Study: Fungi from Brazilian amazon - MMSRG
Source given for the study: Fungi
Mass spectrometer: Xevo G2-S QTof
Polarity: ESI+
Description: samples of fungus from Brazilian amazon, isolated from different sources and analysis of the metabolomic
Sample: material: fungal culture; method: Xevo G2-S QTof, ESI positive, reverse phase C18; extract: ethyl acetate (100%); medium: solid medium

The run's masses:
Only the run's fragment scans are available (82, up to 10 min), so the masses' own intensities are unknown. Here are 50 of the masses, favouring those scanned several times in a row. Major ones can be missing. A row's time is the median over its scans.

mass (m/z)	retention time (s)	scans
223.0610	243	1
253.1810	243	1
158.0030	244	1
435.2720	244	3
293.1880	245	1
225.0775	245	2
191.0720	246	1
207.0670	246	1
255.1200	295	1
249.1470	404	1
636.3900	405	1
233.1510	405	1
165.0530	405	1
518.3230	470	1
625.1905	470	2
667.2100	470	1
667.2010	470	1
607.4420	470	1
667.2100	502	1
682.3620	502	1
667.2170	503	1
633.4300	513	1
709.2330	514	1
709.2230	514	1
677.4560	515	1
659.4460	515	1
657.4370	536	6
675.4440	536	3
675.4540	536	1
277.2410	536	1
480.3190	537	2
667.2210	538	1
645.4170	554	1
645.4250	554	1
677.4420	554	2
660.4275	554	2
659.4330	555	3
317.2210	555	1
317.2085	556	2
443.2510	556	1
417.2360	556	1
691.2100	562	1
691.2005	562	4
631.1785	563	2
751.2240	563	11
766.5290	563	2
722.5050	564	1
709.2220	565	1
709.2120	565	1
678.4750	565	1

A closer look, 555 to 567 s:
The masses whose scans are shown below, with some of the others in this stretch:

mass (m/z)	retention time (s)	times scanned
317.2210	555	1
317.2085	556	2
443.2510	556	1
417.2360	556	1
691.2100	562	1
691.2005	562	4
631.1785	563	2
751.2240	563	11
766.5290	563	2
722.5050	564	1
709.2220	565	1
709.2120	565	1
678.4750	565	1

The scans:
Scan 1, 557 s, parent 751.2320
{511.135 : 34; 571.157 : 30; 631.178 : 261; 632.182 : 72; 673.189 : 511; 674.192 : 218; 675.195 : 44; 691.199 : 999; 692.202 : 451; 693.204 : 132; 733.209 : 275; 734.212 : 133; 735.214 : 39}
Likely CC(=O)OCC12Oc3c(-c4ccc(O)c5c4OC4(COC(C)=O)C(C(=O)CC(C)C4OC(C)=O)C5=O)ccc(O)c3C(=O)C1C(=O)CC(C)C2OC(C)=O or a close isomer (C38H38O16, [M+H]+). (p = 0.70). Likely class: Benzopyrans. A better scan would help confirm this.
Annotated peaks:
- 631.178 = C34H31O12+
- 673.189 = C36H33O13+ (loss of C2H6O3)
- 691.199 = C36H35O14+ (loss of C2H4O2)
- 733.209 = C38H37O15+ (loss of H2O)
Structure candidates for C38H38O16 [M+H]+, most likely first:
- CC(=O)OCC12Oc3c(-c4ccc(O)c5c4OC4(COC(C)=O)C(C(=O)CC(C)C4OC(C)=O)C5=O)ccc(O)c3C(=O)C1C(=O)CC(C)C2OC(C)=O: 28%
- Dicerandrol C, CC(=O)OCC12Oc3ccc(-c4ccc5c(c4O)C(=O)C4=C(O)CC(C)C(OC(C)=O)C4(COC(C)=O)O5)c(O)c3C(=O)C1=C(O)CC(C)C2OC(C)=O: 8%
- Phomoxanthone B, CC(=O)OCC12Oc3ccc(-c4ccc(O)c5c4OC4(COC(C)=O)C(=C(O)CC(C)C4OC(C)=O)C5=O)c(O)c3C(=O)C1=C(O)CC(C)C2OC(C)=O: 6%
- none of these: 58%

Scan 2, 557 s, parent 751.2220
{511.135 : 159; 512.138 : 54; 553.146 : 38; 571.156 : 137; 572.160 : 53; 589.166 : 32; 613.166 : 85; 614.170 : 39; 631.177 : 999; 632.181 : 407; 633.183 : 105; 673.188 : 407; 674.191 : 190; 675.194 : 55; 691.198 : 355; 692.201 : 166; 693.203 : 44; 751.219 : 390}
Likely CC(=O)OCC12Oc3c(-c4ccc(O)c5c4OC4(COC(C)=O)C(C(=O)CC(C)C4OC(C)=O)C5=O)ccc(O)c3C(=O)C1C(=O)CC(C)C2OC(C)=O or a close isomer (C38H38O16, [M+H]+). (p = 0.71). Likely class: Benzopyrans. A better scan would help confirm this.
Annotated peaks:
- 511.135 = C30H23O8+
- 571.156 = C32H27O10+
- 613.166 = C34H29O11+
- 631.177 = C34H31O12+
- 673.188 = C36H33O13+ (loss of C2H6O3)
- 691.198 = C36H35O14+ (loss of C2H4O2)
- 751.219 = precursor
Structure candidates for C38H38O16 [M+H]+, most likely first:
- CC(=O)OCC12Oc3c(-c4ccc(O)c5c4OC4(COC(C)=O)C(C(=O)CC(C)C4OC(C)=O)C5=O)ccc(O)c3C(=O)C1C(=O)CC(C)C2OC(C)=O: 28%
- Dicerandrol C, CC(=O)OCC12Oc3ccc(-c4ccc5c(c4O)C(=O)C4=C(O)CC(C)C(OC(C)=O)C4(COC(C)=O)O5)c(O)c3C(=O)C1=C(O)CC(C)C2OC(C)=O: 8%
- Phomoxanthone B, CC(=O)OCC12Oc3ccc(-c4ccc(O)c5c4OC4(COC(C)=O)C(=C(O)CC(C)C4OC(C)=O)C5=O)c(O)c3C(=O)C1=C(O)CC(C)C2OC(C)=O: 6%
- none of these: 58%

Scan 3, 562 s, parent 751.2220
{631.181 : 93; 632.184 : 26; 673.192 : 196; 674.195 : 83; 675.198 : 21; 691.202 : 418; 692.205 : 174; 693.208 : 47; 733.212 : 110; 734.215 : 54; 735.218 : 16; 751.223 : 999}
Likely CC(=O)OCC12Oc3c(-c4ccc(O)c5c4OC4(COC(C)=O)C(C(=O)CC(C)C4OC(C)=O)C5=O)ccc(O)c3C(=O)C1C(=O)CC(C)C2OC(C)=O or a close isomer (C38H38O16, [M+H]+). A better scan would help confirm this. (p = 0.70).
Annotated peaks:
- 631.181 = C34H31O12+
- 673.192 = C36H33O13+ (loss of C2H6O3)
- 691.202 = C36H35O14+ (loss of C2H4O2)
- 733.212 = C38H37O15+ (loss of H2O)
- 751.223 = precursor
Structure candidates for C38H38O16 [M+H]+, most likely first:
- CC(=O)OCC12Oc3c(-c4ccc(O)c5c4OC4(COC(C)=O)C(C(=O)CC(C)C4OC(C)=O)C5=O)ccc(O)c3C(=O)C1C(=O)CC(C)C2OC(C)=O: 28%
- Dicerandrol C, CC(=O)OCC12Oc3ccc(-c4ccc5c(c4O)C(=O)C4=C(O)CC(C)C(OC(C)=O)C4(COC(C)=O)O5)c(O)c3C(=O)C1=C(O)CC(C)C2OC(C)=O: 8%
- Phomoxanthone B, CC(=O)OCC12Oc3ccc(-c4ccc(O)c5c4OC4(COC(C)=O)C(=C(O)CC(C)C4OC(C)=O)C5=O)c(O)c3C(=O)C1=C(O)CC(C)C2OC(C)=O: 6%
- none of these: 58%

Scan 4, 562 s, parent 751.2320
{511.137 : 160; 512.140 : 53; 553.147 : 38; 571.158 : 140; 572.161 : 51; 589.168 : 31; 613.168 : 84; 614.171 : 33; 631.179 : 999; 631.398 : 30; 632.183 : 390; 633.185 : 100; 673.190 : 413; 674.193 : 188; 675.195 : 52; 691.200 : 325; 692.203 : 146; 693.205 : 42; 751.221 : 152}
[M+H]+ of C38H38O16; a weak lead is CC(=O)OCC12Oc3c(-c4ccc(O)c5c4OC4(COC(C)=O)C(C(=O)CC(C)C4OC(C)=O)C5=O)ccc(O)c3C(=O)C1C(=O)CC(C)C2OC(C)=O or something close to it. A better scan would help confirm this. (p = 0.67).
Annotated peaks:
- 511.137 = C30H23O8+
- 571.158 = C32H27O10+
- 631.179 = C34H31O12+
- 673.190 = C36H33O13+ (loss of C2H6O3)
- 691.200 = C36H35O14+ (loss of C2H4O2)
- 751.221 = precursor
Structure candidates for C38H38O16 [M+H]+, most likely first:
- CC(=O)OCC12Oc3c(-c4ccc(O)c5c4OC4(COC(C)=O)C(C(=O)CC(C)C4OC(C)=O)C5=O)ccc(O)c3C(=O)C1C(=O)CC(C)C2OC(C)=O: 25%
- Dicerandrol C, CC(=O)OCC12Oc3ccc(-c4ccc5c(c4O)C(=O)C4=C(O)CC(C)C(OC(C)=O)C4(COC(C)=O)O5)c(O)c3C(=O)C1=C(O)CC(C)C2OC(C)=O: 7%
- Phomoxanthone B, CC(=O)OCC12Oc3ccc(-c4ccc(O)c5c4OC4(COC(C)=O)C(=C(O)CC(C)C4OC(C)=O)C5=O)c(O)c3C(=O)C1=C(O)CC(C)C2OC(C)=O: 6%
- none of these: 62%

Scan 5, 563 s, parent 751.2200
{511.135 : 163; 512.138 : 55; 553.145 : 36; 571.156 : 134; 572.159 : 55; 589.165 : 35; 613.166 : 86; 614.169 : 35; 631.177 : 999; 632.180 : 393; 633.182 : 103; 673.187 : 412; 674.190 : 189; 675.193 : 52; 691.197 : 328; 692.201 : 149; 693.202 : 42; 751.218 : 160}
Likely CC(=O)OCC12Oc3c(-c4ccc(O)c5c4OC4(COC(C)=O)C(C(=O)CC(C)C4OC(C)=O)C5=O)ccc(O)c3C(=O)C1C(=O)CC(C)C2OC(C)=O or a close isomer (C38H38O16, [M+H]+). (p = 0.71). Likely class: Benzopyrans. A better scan would help confirm this.
Annotated peaks:
- 511.135 = C30H23O8+
- 571.156 = C32H27O10+
- 613.166 = C34H29O11+
- 631.177 = C34H31O12+
- 673.187 = C36H33O13+ (loss of C2H6O3)
- 691.197 = C36H35O14+ (loss of C2H4O2)
- 751.218 = precursor
Structure candidates for C38H38O16 [M+H]+, most likely first:
- CC(=O)OCC12Oc3c(-c4ccc(O)c5c4OC4(COC(C)=O)C(C(=O)CC(C)C4OC(C)=O)C5=O)ccc(O)c3C(=O)C1C(=O)CC(C)C2OC(C)=O: 28%
- Dicerandrol C, CC(=O)OCC12Oc3ccc(-c4ccc5c(c4O)C(=O)C4=C(O)CC(C)C(OC(C)=O)C4(COC(C)=O)O5)c(O)c3C(=O)C1=C(O)CC(C)C2OC(C)=O: 8%
- Phomoxanthone B, CC(=O)OCC12Oc3ccc(-c4ccc(O)c5c4OC4(COC(C)=O)C(=C(O)CC(C)C4OC(C)=O)C5=O)c(O)c3C(=O)C1=C(O)CC(C)C2OC(C)=O: 6%
- none of these: 58%

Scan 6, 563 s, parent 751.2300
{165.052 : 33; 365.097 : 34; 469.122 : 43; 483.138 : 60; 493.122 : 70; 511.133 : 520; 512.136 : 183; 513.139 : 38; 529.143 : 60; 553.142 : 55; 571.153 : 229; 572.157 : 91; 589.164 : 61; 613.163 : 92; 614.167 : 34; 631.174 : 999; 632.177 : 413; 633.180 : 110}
Likely CC(=O)OCC12Oc3c(-c4ccc(O)c5c4OC4(COC(C)=O)C(C(=O)CC(C)C4OC(C)=O)C5=O)ccc(O)c3C(=O)C1C(=O)CC(C)C2OC(C)=O or a close isomer (C38H38O16, [M+H]+). (p = 0.71). Likely class: Benzopyrans. A better scan would help confirm this.
Annotated peaks:
- 529.143 = C30H25O9+
- 553.142 = C32H25O9+
- 571.153 = C32H27O10+
- 589.164 = C32H29O11+
- 613.163 = C34H29O11+
- 631.174 = C34H31O12+
Structure candidates for C38H38O16 [M+H]+, most likely first:
- CC(=O)OCC12Oc3c(-c4ccc(O)c5c4OC4(COC(C)=O)C(C(=O)CC(C)C4OC(C)=O)C5=O)ccc(O)c3C(=O)C1C(=O)CC(C)C2OC(C)=O: 28%
- Dicerandrol C, CC(=O)OCC12Oc3ccc(-c4ccc5c(c4O)C(=O)C4=C(O)CC(C)C(OC(C)=O)C4(COC(C)=O)O5)c(O)c3C(=O)C1=C(O)CC(C)C2OC(C)=O: 8%
- Phomoxanthone B, CC(=O)OCC12Oc3ccc(-c4ccc(O)c5c4OC4(COC(C)=O)C(=C(O)CC(C)C4OC(C)=O)C5=O)c(O)c3C(=O)C1=C(O)CC(C)C2OC(C)=O: 6%
- none of these: 58%

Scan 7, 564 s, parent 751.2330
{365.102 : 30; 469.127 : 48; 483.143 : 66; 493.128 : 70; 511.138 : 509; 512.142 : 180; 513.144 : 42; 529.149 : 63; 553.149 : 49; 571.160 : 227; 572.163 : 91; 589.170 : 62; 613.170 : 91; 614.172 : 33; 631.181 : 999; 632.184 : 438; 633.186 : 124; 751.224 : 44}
[M+H]+ of C38H38O16; a weak lead is CC(=O)OCC12Oc3c(-c4ccc(O)c5c4OC4(COC(C)=O)C(C(=O)CC(C)C4OC(C)=O)C5=O)ccc(O)c3C(=O)C1C(=O)CC(C)C2OC(C)=O or something close to it. (p = 0.70). Likely class: Benzopyrans. A better scan would help confirm this.
Annotated peaks:
- 469.127 = C28H21O7+
- 571.160 = C32H27O10+
- 589.170 = C32H29O11+
- 631.181 = C34H31O12+
- 751.224 = precursor
Structure candidates for C38H38O16 [M+H]+, most likely first:
- CC(=O)OCC12Oc3c(-c4ccc(O)c5c4OC4(COC(C)=O)C(C(=O)CC(C)C4OC(C)=O)C5=O)ccc(O)c3C(=O)C1C(=O)CC(C)C2OC(C)=O: 28%
- Dicerandrol C, CC(=O)OCC12Oc3ccc(-c4ccc5c(c4O)C(=O)C4=C(O)CC(C)C(OC(C)=O)C4(COC(C)=O)O5)c(O)c3C(=O)C1=C(O)CC(C)C2OC(C)=O: 8%
- Phomoxanthone B, CC(=O)OCC12Oc3ccc(-c4ccc(O)c5c4OC4(COC(C)=O)C(=C(O)CC(C)C4OC(C)=O)C5=O)c(O)c3C(=O)C1=C(O)CC(C)C2OC(C)=O: 6%
- none of these: 58%

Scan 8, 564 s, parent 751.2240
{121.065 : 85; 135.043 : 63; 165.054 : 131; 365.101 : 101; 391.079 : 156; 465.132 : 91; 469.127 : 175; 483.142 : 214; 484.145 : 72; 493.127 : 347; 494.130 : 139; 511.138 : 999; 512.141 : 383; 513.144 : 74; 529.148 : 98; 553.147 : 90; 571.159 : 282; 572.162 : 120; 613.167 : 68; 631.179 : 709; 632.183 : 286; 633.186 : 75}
Likely CC(=O)OCC12Oc3c(-c4ccc(O)c5c4OC4(COC(C)=O)C(C(=O)CC(C)C4OC(C)=O)C5=O)ccc(O)c3C(=O)C1C(=O)CC(C)C2OC(C)=O or a close isomer (C38H38O16, [M+H]+). (p = 0.77). Likely class: Benzopyrans.
Annotated peaks:
- 121.065 = C8H9O+
- 135.043 = C8H7O2+
- 165.054 = C9H9O3+
- 365.101 = C21H17O6+
- 465.132 = C29H21O6+
- 469.127 = C28H21O7+
- 483.142 = C29H23O7+
- 493.127 = C30H21O7+
- 553.147 = C32H25O9+
- 571.159 = C32H27O10+
- 613.167 = C34H29O11+
- 631.179 = C34H31O12+
Structure candidates for C38H38O16 [M+H]+, most likely first:
- CC(=O)OCC12Oc3c(-c4ccc(O)c5c4OC4(COC(C)=O)C(C(=O)CC(C)C4OC(C)=O)C5=O)ccc(O)c3C(=O)C1C(=O)CC(C)C2OC(C)=O: 31%
- Dicerandrol C, CC(=O)OCC12Oc3ccc(-c4ccc5c(c4O)C(=O)C4=C(O)CC(C)C(OC(C)=O)C4(COC(C)=O)O5)c(O)c3C(=O)C1=C(O)CC(C)C2OC(C)=O: 8%
- Phomoxanthone B, CC(=O)OCC12Oc3ccc(-c4ccc(O)c5c4OC4(COC(C)=O)C(=C(O)CC(C)C4OC(C)=O)C5=O)c(O)c3C(=O)C1=C(O)CC(C)C2OC(C)=O: 7%
- none of these: 54%

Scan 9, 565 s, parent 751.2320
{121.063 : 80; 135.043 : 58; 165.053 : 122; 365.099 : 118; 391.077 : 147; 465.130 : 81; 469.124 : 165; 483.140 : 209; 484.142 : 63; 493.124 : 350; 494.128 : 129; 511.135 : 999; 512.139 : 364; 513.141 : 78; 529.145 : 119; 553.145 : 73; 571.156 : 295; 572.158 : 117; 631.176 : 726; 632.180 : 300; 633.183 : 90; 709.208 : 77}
[M+H]+ of C38H38O16; a weak lead is CC(=O)OCC12Oc3c(-c4ccc(O)c5c4OC4(COC(C)=O)C(C(=O)CC(C)C4OC(C)=O)C5=O)ccc(O)c3C(=O)C1C(=O)CC(C)C2OC(C)=O or something close to it. A better scan would help confirm this. (p = 0.69).
Annotated peaks:
- 121.063 = C8H9O+
- 135.043 = C8H7O2+
- 165.053 = C9H9O3+
- 465.130 = C29H21O6+
- 469.124 = C28H21O7+
- 483.140 = C29H23O7+
- 493.124 = C30H21O7+
- 511.135 = C30H23O8+
- 529.145 = C30H25O9+
- 553.145 = C32H25O9+
- 571.156 = C32H27O10+
- 631.176 = C34H31O12+
- 709.208 = C36H37O15+ (loss of C2H2O)
Structure candidates for C38H38O16 [M+H]+, most likely first:
- CC(=O)OCC12Oc3c(-c4ccc(O)c5c4OC4(COC(C)=O)C(C(=O)CC(C)C4OC(C)=O)C5=O)ccc(O)c3C(=O)C1C(=O)CC(C)C2OC(C)=O: 25%
- Dicerandrol C, CC(=O)OCC12Oc3ccc(-c4ccc5c(c4O)C(=O)C4=C(O)CC(C)C(OC(C)=O)C4(COC(C)=O)O5)c(O)c3C(=O)C1=C(O)CC(C)C2OC(C)=O: 7%
- Phomoxanthone B, CC(=O)OCC12Oc3ccc(-c4ccc(O)c5c4OC4(COC(C)=O)C(=C(O)CC(C)C4OC(C)=O)C5=O)c(O)c3C(=O)C1=C(O)CC(C)C2OC(C)=O: 6%
- none of these: 62%

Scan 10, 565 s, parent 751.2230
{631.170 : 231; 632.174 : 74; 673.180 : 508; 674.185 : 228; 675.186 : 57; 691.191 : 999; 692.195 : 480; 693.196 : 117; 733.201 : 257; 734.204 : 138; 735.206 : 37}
Ion formula C38H39O16+; adduct and structure open. A better scan would help confirm this.

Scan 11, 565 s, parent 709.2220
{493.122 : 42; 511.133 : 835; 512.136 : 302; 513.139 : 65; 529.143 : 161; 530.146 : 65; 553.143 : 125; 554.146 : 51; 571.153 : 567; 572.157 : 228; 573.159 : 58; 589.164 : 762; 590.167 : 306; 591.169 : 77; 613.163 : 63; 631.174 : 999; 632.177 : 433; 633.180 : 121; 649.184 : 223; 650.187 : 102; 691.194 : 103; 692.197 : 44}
[M+H]+ of C36H36O15; a weak lead is 12-deacetylphomoxanthone, CC(=O)OCC12Oc3c(-c4ccc(O)c5c4OC4(CO)C(=C5O)C(=O)CC(C)C4OC(C)=O)ccc(O)c3C(O)=C1C(=O)CC(C)C2OC(C)=O or something close to it. (p = 0.50). Likely class: Benzopyrans.
Annotated peaks:
- 493.122 = C19H25O15+
- 511.133 = C30H23O8+
- 529.143 = C30H25O9+
- 571.153 = C32H27O10+
- 589.164 = C32H29O11+
- 613.163 = C34H29O11+
- 631.174 = C34H31O12+ (loss of C2H6O3)
- 649.184 = C34H33O13+ (loss of C2H4O2)
- 691.194 = C36H35O14+ (loss of H2O)

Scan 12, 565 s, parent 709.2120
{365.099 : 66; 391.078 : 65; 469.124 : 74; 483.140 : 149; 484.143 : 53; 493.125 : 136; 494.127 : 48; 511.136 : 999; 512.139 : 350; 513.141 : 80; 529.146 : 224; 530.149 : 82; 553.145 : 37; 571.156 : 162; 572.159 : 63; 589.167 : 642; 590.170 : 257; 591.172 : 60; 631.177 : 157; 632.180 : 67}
Likely formula C36H36O15 ([M+H]+, ion C36H37O15+). (p = 0.96). Likely class: Benzopyrans.
Annotated peaks:
- 391.078 = C22H15O7+
- 469.124 = C28H21O7+
- 483.140 = C29H23O7+
- 511.136 = C30H23O8+
- 529.146 = C30H25O9+
- 571.156 = C32H27O10+
- 589.167 = C32H29O11+
- 631.177 = C34H31O12+ (loss of C2H6O3)

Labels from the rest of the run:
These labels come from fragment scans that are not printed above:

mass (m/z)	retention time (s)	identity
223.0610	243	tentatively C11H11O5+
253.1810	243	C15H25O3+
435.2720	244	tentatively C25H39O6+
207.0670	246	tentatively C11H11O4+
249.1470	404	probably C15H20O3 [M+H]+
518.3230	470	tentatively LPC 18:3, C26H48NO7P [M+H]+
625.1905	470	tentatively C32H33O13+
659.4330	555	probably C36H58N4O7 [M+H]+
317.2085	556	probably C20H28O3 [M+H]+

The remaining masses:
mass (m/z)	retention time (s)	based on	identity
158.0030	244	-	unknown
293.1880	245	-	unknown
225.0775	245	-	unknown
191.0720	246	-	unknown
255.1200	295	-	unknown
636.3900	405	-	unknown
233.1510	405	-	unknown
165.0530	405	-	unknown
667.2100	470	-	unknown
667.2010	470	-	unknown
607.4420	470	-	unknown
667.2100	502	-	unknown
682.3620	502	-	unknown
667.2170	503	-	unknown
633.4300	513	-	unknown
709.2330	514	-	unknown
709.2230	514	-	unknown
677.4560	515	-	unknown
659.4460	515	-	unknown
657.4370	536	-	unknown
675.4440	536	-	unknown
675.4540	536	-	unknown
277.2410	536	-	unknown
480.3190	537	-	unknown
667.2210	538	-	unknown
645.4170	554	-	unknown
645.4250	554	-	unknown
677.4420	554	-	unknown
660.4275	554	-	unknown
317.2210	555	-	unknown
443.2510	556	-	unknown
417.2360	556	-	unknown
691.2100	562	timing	probably [M+H-H2O]+ of the molecule that gives 709.2220 (tentatively 12-deacetylphomoxanthone or an isomer)
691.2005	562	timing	probably [M+H-H2O]+ of the molecule that gives 709.2120 (C36H36O15)
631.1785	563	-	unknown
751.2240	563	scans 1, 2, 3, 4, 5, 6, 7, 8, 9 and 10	likely CC(=O)OCC12Oc3c(-c4ccc(O)c5c4OC4(COC(C)=O)C(C(=O)CC(C)C4OC(C)=O)C5=O)ccc(O)c3C(=O)C1C(=O)CC(C)C2OC(C)=O or an isomer, C38H38O16 [M+H]+
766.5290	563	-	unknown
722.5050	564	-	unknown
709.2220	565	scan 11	tentatively 12-deacetylphomoxanthone or an isomer, C36H36O15 [M+H]+
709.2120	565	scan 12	probably C36H36O15 [M+H]+
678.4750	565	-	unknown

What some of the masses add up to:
- At 565 s, 2 masses probably come from one molecule, tentatively 12-deacetylphomoxanthone or an isomer (C36H36O15): 709.2220 [M+H]+ and 691.2100 [M+H-H2O]+.
- At 565 s, 2 masses probably come from one molecule, C36H36O15: 709.2120 [M+H]+ and 691.2005 [M+H-H2O]+.